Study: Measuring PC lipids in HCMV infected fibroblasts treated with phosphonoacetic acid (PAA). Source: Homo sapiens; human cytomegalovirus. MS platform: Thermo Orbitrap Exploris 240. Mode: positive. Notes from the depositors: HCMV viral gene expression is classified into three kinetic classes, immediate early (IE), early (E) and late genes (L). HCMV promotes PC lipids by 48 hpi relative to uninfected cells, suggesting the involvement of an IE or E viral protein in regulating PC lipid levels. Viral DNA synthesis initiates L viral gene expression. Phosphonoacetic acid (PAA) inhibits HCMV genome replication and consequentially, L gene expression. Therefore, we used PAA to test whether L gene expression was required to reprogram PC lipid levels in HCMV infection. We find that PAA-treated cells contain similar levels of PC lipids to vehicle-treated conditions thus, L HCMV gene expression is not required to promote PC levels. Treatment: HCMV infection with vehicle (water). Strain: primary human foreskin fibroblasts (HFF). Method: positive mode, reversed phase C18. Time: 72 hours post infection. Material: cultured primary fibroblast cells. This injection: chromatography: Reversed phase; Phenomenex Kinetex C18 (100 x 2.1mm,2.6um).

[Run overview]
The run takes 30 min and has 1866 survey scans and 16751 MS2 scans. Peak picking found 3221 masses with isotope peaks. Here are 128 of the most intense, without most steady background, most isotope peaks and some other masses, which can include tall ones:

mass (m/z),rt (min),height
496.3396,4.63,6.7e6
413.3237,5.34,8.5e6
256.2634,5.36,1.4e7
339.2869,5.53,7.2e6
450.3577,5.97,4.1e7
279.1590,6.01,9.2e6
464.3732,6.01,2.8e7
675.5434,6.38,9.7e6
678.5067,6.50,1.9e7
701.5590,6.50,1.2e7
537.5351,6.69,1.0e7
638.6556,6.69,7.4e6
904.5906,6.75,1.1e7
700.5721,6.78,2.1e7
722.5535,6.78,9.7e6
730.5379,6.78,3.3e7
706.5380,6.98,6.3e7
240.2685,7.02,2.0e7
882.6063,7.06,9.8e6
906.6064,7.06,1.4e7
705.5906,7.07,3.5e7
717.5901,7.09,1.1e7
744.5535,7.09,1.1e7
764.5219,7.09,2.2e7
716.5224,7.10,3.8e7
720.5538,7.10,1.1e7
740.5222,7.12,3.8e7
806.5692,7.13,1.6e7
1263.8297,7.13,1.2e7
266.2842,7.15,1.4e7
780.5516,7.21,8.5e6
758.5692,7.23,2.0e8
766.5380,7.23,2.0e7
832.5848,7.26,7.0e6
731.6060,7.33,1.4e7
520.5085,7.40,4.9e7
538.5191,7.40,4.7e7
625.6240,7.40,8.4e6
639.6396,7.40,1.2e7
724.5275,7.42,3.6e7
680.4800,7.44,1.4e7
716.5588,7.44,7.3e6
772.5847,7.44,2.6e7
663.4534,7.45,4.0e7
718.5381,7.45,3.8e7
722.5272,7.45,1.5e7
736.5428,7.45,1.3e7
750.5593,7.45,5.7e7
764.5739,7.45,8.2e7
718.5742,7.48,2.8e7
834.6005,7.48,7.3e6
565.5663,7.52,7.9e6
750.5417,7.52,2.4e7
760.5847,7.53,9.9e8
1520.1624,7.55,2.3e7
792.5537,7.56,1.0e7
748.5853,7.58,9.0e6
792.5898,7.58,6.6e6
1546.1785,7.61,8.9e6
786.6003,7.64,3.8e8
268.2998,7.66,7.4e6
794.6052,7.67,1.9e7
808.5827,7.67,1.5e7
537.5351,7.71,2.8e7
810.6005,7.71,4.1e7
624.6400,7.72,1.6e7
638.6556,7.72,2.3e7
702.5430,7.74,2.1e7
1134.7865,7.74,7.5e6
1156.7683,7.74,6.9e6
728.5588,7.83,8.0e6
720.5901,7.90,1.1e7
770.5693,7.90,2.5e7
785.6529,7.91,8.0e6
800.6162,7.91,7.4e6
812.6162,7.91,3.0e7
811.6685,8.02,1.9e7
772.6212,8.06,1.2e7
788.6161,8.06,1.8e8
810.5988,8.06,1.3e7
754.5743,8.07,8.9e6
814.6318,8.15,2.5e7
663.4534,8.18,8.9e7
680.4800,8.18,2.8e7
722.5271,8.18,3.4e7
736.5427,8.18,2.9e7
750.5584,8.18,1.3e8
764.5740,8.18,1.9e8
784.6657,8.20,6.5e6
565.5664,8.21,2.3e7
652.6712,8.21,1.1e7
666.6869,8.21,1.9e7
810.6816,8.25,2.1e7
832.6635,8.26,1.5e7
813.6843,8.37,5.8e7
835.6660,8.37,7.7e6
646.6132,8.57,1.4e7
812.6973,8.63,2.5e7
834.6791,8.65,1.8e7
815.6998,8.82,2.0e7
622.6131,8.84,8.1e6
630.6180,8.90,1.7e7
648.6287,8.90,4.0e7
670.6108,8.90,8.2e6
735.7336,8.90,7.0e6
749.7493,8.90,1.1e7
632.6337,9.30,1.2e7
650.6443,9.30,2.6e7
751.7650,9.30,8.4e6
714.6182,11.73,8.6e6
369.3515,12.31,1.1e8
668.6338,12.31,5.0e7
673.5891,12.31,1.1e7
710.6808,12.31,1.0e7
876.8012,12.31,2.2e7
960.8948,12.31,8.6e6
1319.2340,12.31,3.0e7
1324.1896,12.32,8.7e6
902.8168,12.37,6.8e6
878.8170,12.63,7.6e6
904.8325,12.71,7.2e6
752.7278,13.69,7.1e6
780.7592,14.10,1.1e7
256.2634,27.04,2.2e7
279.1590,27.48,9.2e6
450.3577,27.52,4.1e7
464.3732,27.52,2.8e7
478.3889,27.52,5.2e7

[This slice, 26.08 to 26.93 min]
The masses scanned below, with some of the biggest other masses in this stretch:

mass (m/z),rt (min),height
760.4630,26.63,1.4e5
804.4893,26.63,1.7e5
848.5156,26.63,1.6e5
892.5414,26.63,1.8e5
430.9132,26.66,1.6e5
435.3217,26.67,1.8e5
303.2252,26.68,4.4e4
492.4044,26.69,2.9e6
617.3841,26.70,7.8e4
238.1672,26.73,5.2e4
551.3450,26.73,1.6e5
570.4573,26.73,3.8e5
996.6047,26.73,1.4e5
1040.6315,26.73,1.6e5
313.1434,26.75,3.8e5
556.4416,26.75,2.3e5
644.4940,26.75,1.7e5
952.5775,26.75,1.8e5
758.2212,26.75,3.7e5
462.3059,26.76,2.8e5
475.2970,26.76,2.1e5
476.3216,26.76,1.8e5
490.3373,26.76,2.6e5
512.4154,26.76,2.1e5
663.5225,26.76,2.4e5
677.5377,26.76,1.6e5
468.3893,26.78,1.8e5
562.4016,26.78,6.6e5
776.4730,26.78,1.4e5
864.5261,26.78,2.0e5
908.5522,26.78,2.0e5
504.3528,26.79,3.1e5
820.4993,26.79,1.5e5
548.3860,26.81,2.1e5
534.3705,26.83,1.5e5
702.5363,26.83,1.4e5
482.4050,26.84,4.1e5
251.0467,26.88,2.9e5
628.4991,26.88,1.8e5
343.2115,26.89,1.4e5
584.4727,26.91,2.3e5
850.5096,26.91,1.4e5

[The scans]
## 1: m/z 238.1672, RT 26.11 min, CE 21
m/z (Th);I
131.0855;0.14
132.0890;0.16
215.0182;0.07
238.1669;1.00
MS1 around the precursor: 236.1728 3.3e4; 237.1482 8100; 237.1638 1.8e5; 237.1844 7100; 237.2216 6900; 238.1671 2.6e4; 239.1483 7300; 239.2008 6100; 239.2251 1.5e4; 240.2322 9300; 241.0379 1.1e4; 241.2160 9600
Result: Composition C18H21+; not identified further. The selected precursor is its M+1 isotope peak.

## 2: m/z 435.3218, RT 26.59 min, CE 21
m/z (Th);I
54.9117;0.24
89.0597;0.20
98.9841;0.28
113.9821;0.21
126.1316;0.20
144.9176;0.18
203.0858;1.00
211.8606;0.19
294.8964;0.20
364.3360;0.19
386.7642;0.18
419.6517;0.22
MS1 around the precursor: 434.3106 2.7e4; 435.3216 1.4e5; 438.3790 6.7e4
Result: Formula candidates: C25H43N2O4+ 0.11. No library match.

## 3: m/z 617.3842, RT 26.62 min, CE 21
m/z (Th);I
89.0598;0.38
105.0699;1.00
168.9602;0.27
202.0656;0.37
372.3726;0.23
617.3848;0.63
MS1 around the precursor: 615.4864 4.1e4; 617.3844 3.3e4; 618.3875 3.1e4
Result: No formula scored well. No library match.

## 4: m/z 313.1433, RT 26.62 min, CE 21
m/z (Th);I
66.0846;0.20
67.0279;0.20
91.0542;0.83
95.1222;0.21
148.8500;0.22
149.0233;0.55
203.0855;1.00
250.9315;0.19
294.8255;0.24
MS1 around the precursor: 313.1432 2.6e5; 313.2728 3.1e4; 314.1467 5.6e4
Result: [M+H]+ of C19H20O4; a weak lead is Benzyl butyl phthalate, CCCCOC(=O)c1ccccc1C(=O)OCc1ccccc1 or something close to it.
Peak assignments:
- 203.0855 C16H11+
- 149.0233 C8H5O3+ (loss of C11H16O)
- 91.0542 C7H7+

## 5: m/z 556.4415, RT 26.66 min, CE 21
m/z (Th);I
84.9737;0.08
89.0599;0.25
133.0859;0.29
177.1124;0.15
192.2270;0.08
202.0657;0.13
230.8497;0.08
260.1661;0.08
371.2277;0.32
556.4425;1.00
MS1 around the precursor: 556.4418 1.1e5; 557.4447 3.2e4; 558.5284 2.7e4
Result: [M+NH4]+ of C28H58O9; probably Octaethylene glycol monododecyl ether, CCCCCCCCCCCCOCCOCCOCCOCCOCCOCCOCCOCCO or a near isomer.
Peak assignments:
- 556.4425 C28H62NO9+ (precursor)
- 371.2277 C16H35O9+ (loss of C12H27N)
- 177.1124 C8H17O4+
- 133.0859 C6H13O3+
- 89.0599 C4H9O2+

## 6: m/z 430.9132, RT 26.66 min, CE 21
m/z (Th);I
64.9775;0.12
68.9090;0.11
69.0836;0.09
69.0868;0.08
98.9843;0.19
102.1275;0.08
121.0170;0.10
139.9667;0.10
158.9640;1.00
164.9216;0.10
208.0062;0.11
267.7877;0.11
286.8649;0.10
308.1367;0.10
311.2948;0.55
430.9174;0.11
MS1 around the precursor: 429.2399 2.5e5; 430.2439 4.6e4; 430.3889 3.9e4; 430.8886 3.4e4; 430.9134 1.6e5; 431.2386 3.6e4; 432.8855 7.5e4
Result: Likely salt cluster ion. A better scan would help confirm this.

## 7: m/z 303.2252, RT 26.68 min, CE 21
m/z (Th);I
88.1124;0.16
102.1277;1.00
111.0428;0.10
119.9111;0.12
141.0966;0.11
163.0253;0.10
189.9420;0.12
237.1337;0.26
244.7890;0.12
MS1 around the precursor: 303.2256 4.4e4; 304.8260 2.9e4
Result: No formula scored well. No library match.

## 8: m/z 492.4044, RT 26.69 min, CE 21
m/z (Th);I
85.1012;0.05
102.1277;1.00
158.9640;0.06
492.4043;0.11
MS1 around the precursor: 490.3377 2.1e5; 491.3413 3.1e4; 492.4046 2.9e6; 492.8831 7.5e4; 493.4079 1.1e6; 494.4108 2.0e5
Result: [M+H]+ of C30H53NO4; a weak lead is CCCCCCNC(=O)CCC(C)C1CCC2C3C(O)CC4CC(O)CCC4(C)C3CC(O)C12C or something close to it.
Ranked candidates for C30H53NO4 [M+H]+:
- CCCCCCNC(=O)CCC(C)C1CCC2C3C(O)CC4CC(O)CCC4(C)C3CC(O)C12C, p=24%
- CCCCCCNC(=O)CCC(C)C1CCC2C3C(O)C(O)C4CC(O)CCC4(C)C3CCC12C (in silico), p=4%
- none of these, p=72%
Peak assignments:
- 492.4043 C30H54NO4+ (precursor)
- 102.1277 C6H16N+
- 85.1012 C6H13+

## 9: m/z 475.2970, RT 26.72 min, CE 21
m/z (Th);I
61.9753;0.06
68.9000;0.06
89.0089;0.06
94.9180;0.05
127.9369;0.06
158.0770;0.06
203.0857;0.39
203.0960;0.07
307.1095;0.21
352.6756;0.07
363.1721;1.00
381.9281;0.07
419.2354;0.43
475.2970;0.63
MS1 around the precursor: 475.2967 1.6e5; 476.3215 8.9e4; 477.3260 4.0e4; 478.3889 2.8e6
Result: Best ion formula, uncertain: C28H44O4P+.
Ranked candidates for C28H43O4P [M+H]+:
- CC(C)(C)CC(C)(C)c1ccc(OP(=O)(O)Oc2ccc(C(C)(C)CC(C)(C)C)cc2)cc1, p=16%
- bis(2,4-ditert-butylphenyl) hydrogen phosphate, CC(C)(C)c1ccc(OP(=O)(O)Oc2ccc(C(C)(C)C)cc2C(C)(C)C)c(C(C)(C)C)c1, p=10%
- bis(4-octylphenyl) hydrogen phosphate, CCCCCCCCc1ccc(OP(=O)(O)Oc2ccc(CCCCCCCC)cc2)cc1, p=4%
- CC(C)C(c1ccc(OP(=O)(O)Oc2ccc(C(C(C)C)C(C)(C)C)cc2)cc1)C(C)(C)C, p=4%
- none of these, p=66%
Peak assignments:
- 475.2970 C28H44O4P+ (precursor)
- 419.2354 C24H36O4P+ (loss of C4H8)
- 363.1721 C20H28O4P+ (loss of C8H16)
- 307.1095 C16H20O4P+ (loss of C12H24)
- 203.0857 C16H11+

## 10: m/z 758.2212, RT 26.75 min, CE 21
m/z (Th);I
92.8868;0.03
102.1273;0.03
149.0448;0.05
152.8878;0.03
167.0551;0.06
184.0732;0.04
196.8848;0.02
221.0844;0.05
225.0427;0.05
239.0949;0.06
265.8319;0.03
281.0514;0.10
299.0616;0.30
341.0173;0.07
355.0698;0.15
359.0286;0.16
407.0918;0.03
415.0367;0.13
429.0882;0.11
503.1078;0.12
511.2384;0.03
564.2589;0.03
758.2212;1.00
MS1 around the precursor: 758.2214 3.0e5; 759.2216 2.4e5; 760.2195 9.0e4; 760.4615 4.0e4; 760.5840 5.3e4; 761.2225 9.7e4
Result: No formula scored well. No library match.

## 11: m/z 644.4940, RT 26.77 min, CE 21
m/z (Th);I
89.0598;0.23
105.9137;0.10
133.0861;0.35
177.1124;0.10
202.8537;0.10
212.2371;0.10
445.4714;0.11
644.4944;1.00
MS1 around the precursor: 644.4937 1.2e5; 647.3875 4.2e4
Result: Composition C32H70NO11+; not identified further.
Peak assignments:
- 644.4944 C32H70NO11+ (precursor)
- 212.2371 C14H30N+
- 177.1124 C8H17O4+
- 133.0861 C6H13O3+
- 89.0598 C4H9O2+

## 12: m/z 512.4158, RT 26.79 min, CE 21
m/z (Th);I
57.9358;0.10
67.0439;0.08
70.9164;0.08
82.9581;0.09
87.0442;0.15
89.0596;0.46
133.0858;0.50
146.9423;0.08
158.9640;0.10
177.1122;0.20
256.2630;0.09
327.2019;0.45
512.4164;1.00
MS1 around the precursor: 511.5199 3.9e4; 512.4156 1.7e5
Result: Ion C26H58NO8+, likely [M+NH4]+ of C26H54O8; structure open.
Peak assignments:
- 512.4164 C26H58NO8+ (precursor)
- 327.2019 C14H31O8+ (loss of C12H27N)
- 256.2630 C16H34NO+
- 177.1122 C8H17O4+
- 133.0858 C6H13O3+
- 89.0596 C4H9O2+
- 87.0442 C4H7O2+

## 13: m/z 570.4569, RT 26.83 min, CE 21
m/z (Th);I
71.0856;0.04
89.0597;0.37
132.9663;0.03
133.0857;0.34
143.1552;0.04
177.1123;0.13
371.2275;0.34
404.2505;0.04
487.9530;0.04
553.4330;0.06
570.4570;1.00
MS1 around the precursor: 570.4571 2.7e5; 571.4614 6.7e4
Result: Ion C29H64NO9+, likely [M+NH4]+ of C29H60O9; structure open. Class: Organooxygen compounds.
Ranked candidates for C29H60O9 [M+NH4]+:
- CCCCCCCCCCCC(C)OCCOCCOCCOCCOCCOCCOCCOCCO, p=26%
- CCCCCCCCCCCCCOCCOCCOCCOCCOCCOCCOCCOCCO, p=14%
- CCCCCCCCCCC(CC)OCCOCCOCCOCCOCCOCCOCCOCCO (in silico), p=4%
- CCCCCCC(CCCCCC)OCCOCCOCCOCCOCCOCCOCCOCCO (in silico), p=3%
- none of these, p=53%
Peak assignments:
- 570.4570 C29H64NO9+ (precursor)
- 371.2275 C16H35O9+ (loss of C13H29N)
- 177.1123 C8H17O4+
- 133.0857 C6H13O3+
- 89.0597 C4H9O2+
- 71.0856 C5H11+

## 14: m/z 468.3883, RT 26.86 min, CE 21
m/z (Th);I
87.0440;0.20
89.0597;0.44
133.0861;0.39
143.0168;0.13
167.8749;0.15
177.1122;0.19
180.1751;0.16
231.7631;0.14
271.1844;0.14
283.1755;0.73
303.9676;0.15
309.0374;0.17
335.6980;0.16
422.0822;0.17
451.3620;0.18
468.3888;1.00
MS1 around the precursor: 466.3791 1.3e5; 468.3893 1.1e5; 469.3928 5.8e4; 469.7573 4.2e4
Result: Composition C24H54NO7+; not identified further. A better scan would help confirm this.
Peak assignments:
- 468.3888 C24H54NO7+ (precursor)
- 451.3620 C24H51O7+ (loss of NH3)
- 283.1755 C12H27O7+ (loss of C12H27N)
- 180.1751 C12H22N+
- 87.0440 C4H7O2+

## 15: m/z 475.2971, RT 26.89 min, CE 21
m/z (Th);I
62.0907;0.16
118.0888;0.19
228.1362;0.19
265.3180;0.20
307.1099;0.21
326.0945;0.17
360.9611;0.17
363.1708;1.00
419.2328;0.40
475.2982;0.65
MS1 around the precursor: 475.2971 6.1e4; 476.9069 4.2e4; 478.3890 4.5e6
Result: Composition C28H44O4P+; not identified further. A better scan would help confirm this.

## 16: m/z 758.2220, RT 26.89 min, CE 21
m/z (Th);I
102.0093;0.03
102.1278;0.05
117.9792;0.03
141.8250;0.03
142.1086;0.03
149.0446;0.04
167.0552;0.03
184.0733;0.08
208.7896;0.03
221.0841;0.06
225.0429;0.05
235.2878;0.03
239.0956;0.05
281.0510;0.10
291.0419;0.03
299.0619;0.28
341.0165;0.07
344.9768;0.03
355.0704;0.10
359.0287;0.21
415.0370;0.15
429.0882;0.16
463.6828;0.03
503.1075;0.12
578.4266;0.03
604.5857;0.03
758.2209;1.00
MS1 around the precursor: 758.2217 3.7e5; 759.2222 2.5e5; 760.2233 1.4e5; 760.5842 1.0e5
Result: No formula scored well. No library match.

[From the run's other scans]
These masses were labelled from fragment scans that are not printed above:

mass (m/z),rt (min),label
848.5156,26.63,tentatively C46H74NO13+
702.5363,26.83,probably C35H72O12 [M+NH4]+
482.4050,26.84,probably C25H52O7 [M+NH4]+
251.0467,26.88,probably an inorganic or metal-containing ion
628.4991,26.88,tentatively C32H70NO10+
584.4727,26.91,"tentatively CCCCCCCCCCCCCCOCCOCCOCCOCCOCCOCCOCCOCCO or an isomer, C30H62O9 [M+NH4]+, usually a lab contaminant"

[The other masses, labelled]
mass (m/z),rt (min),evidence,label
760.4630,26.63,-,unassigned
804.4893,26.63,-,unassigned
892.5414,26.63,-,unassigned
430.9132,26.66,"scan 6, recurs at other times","probably a salt cluster ion (perhaps background, or a peak's tail)"
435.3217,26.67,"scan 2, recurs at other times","unassigned (perhaps background, or a peak's tail)"
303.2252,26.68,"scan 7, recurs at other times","unassigned (perhaps background, or a peak's tail)"
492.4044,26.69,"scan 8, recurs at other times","tentatively CCCCCCNC(=O)CCC(C)C1CCC2C3C(O)CC4CC(O)CCC4(C)C3CC(O)C12C or an isomer, C30H53NO4 [M+H]+ (perhaps background, or a peak's tail)"
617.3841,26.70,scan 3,unassigned
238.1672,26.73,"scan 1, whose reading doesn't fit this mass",unassigned
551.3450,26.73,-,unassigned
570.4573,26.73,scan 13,probably C29H60O9 [M+NH4]+
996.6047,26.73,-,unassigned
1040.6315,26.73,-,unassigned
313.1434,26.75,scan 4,"tentatively Benzyl butyl phthalate or an isomer, C19H20O4 [M+H]+, usually a lab contaminant"
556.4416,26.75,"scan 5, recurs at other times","likely Octaethylene glycol monododecyl ether or an isomer, C28H58O9 [M+NH4]+, usually a lab contaminant (perhaps background, or a peak's tail)"
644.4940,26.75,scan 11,C32H70NO11+
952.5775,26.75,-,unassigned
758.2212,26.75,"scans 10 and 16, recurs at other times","unassigned (perhaps background, or a peak's tail)"
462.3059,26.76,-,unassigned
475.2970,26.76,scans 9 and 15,tentatively C28H44O4P+
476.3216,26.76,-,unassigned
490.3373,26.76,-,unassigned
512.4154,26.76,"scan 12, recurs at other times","probably C26H54O8 [M+NH4]+ (perhaps background, or a peak's tail)"
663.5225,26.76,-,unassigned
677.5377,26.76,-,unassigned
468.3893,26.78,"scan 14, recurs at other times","probably C24H54NO7+ (perhaps background, or a peak's tail)"
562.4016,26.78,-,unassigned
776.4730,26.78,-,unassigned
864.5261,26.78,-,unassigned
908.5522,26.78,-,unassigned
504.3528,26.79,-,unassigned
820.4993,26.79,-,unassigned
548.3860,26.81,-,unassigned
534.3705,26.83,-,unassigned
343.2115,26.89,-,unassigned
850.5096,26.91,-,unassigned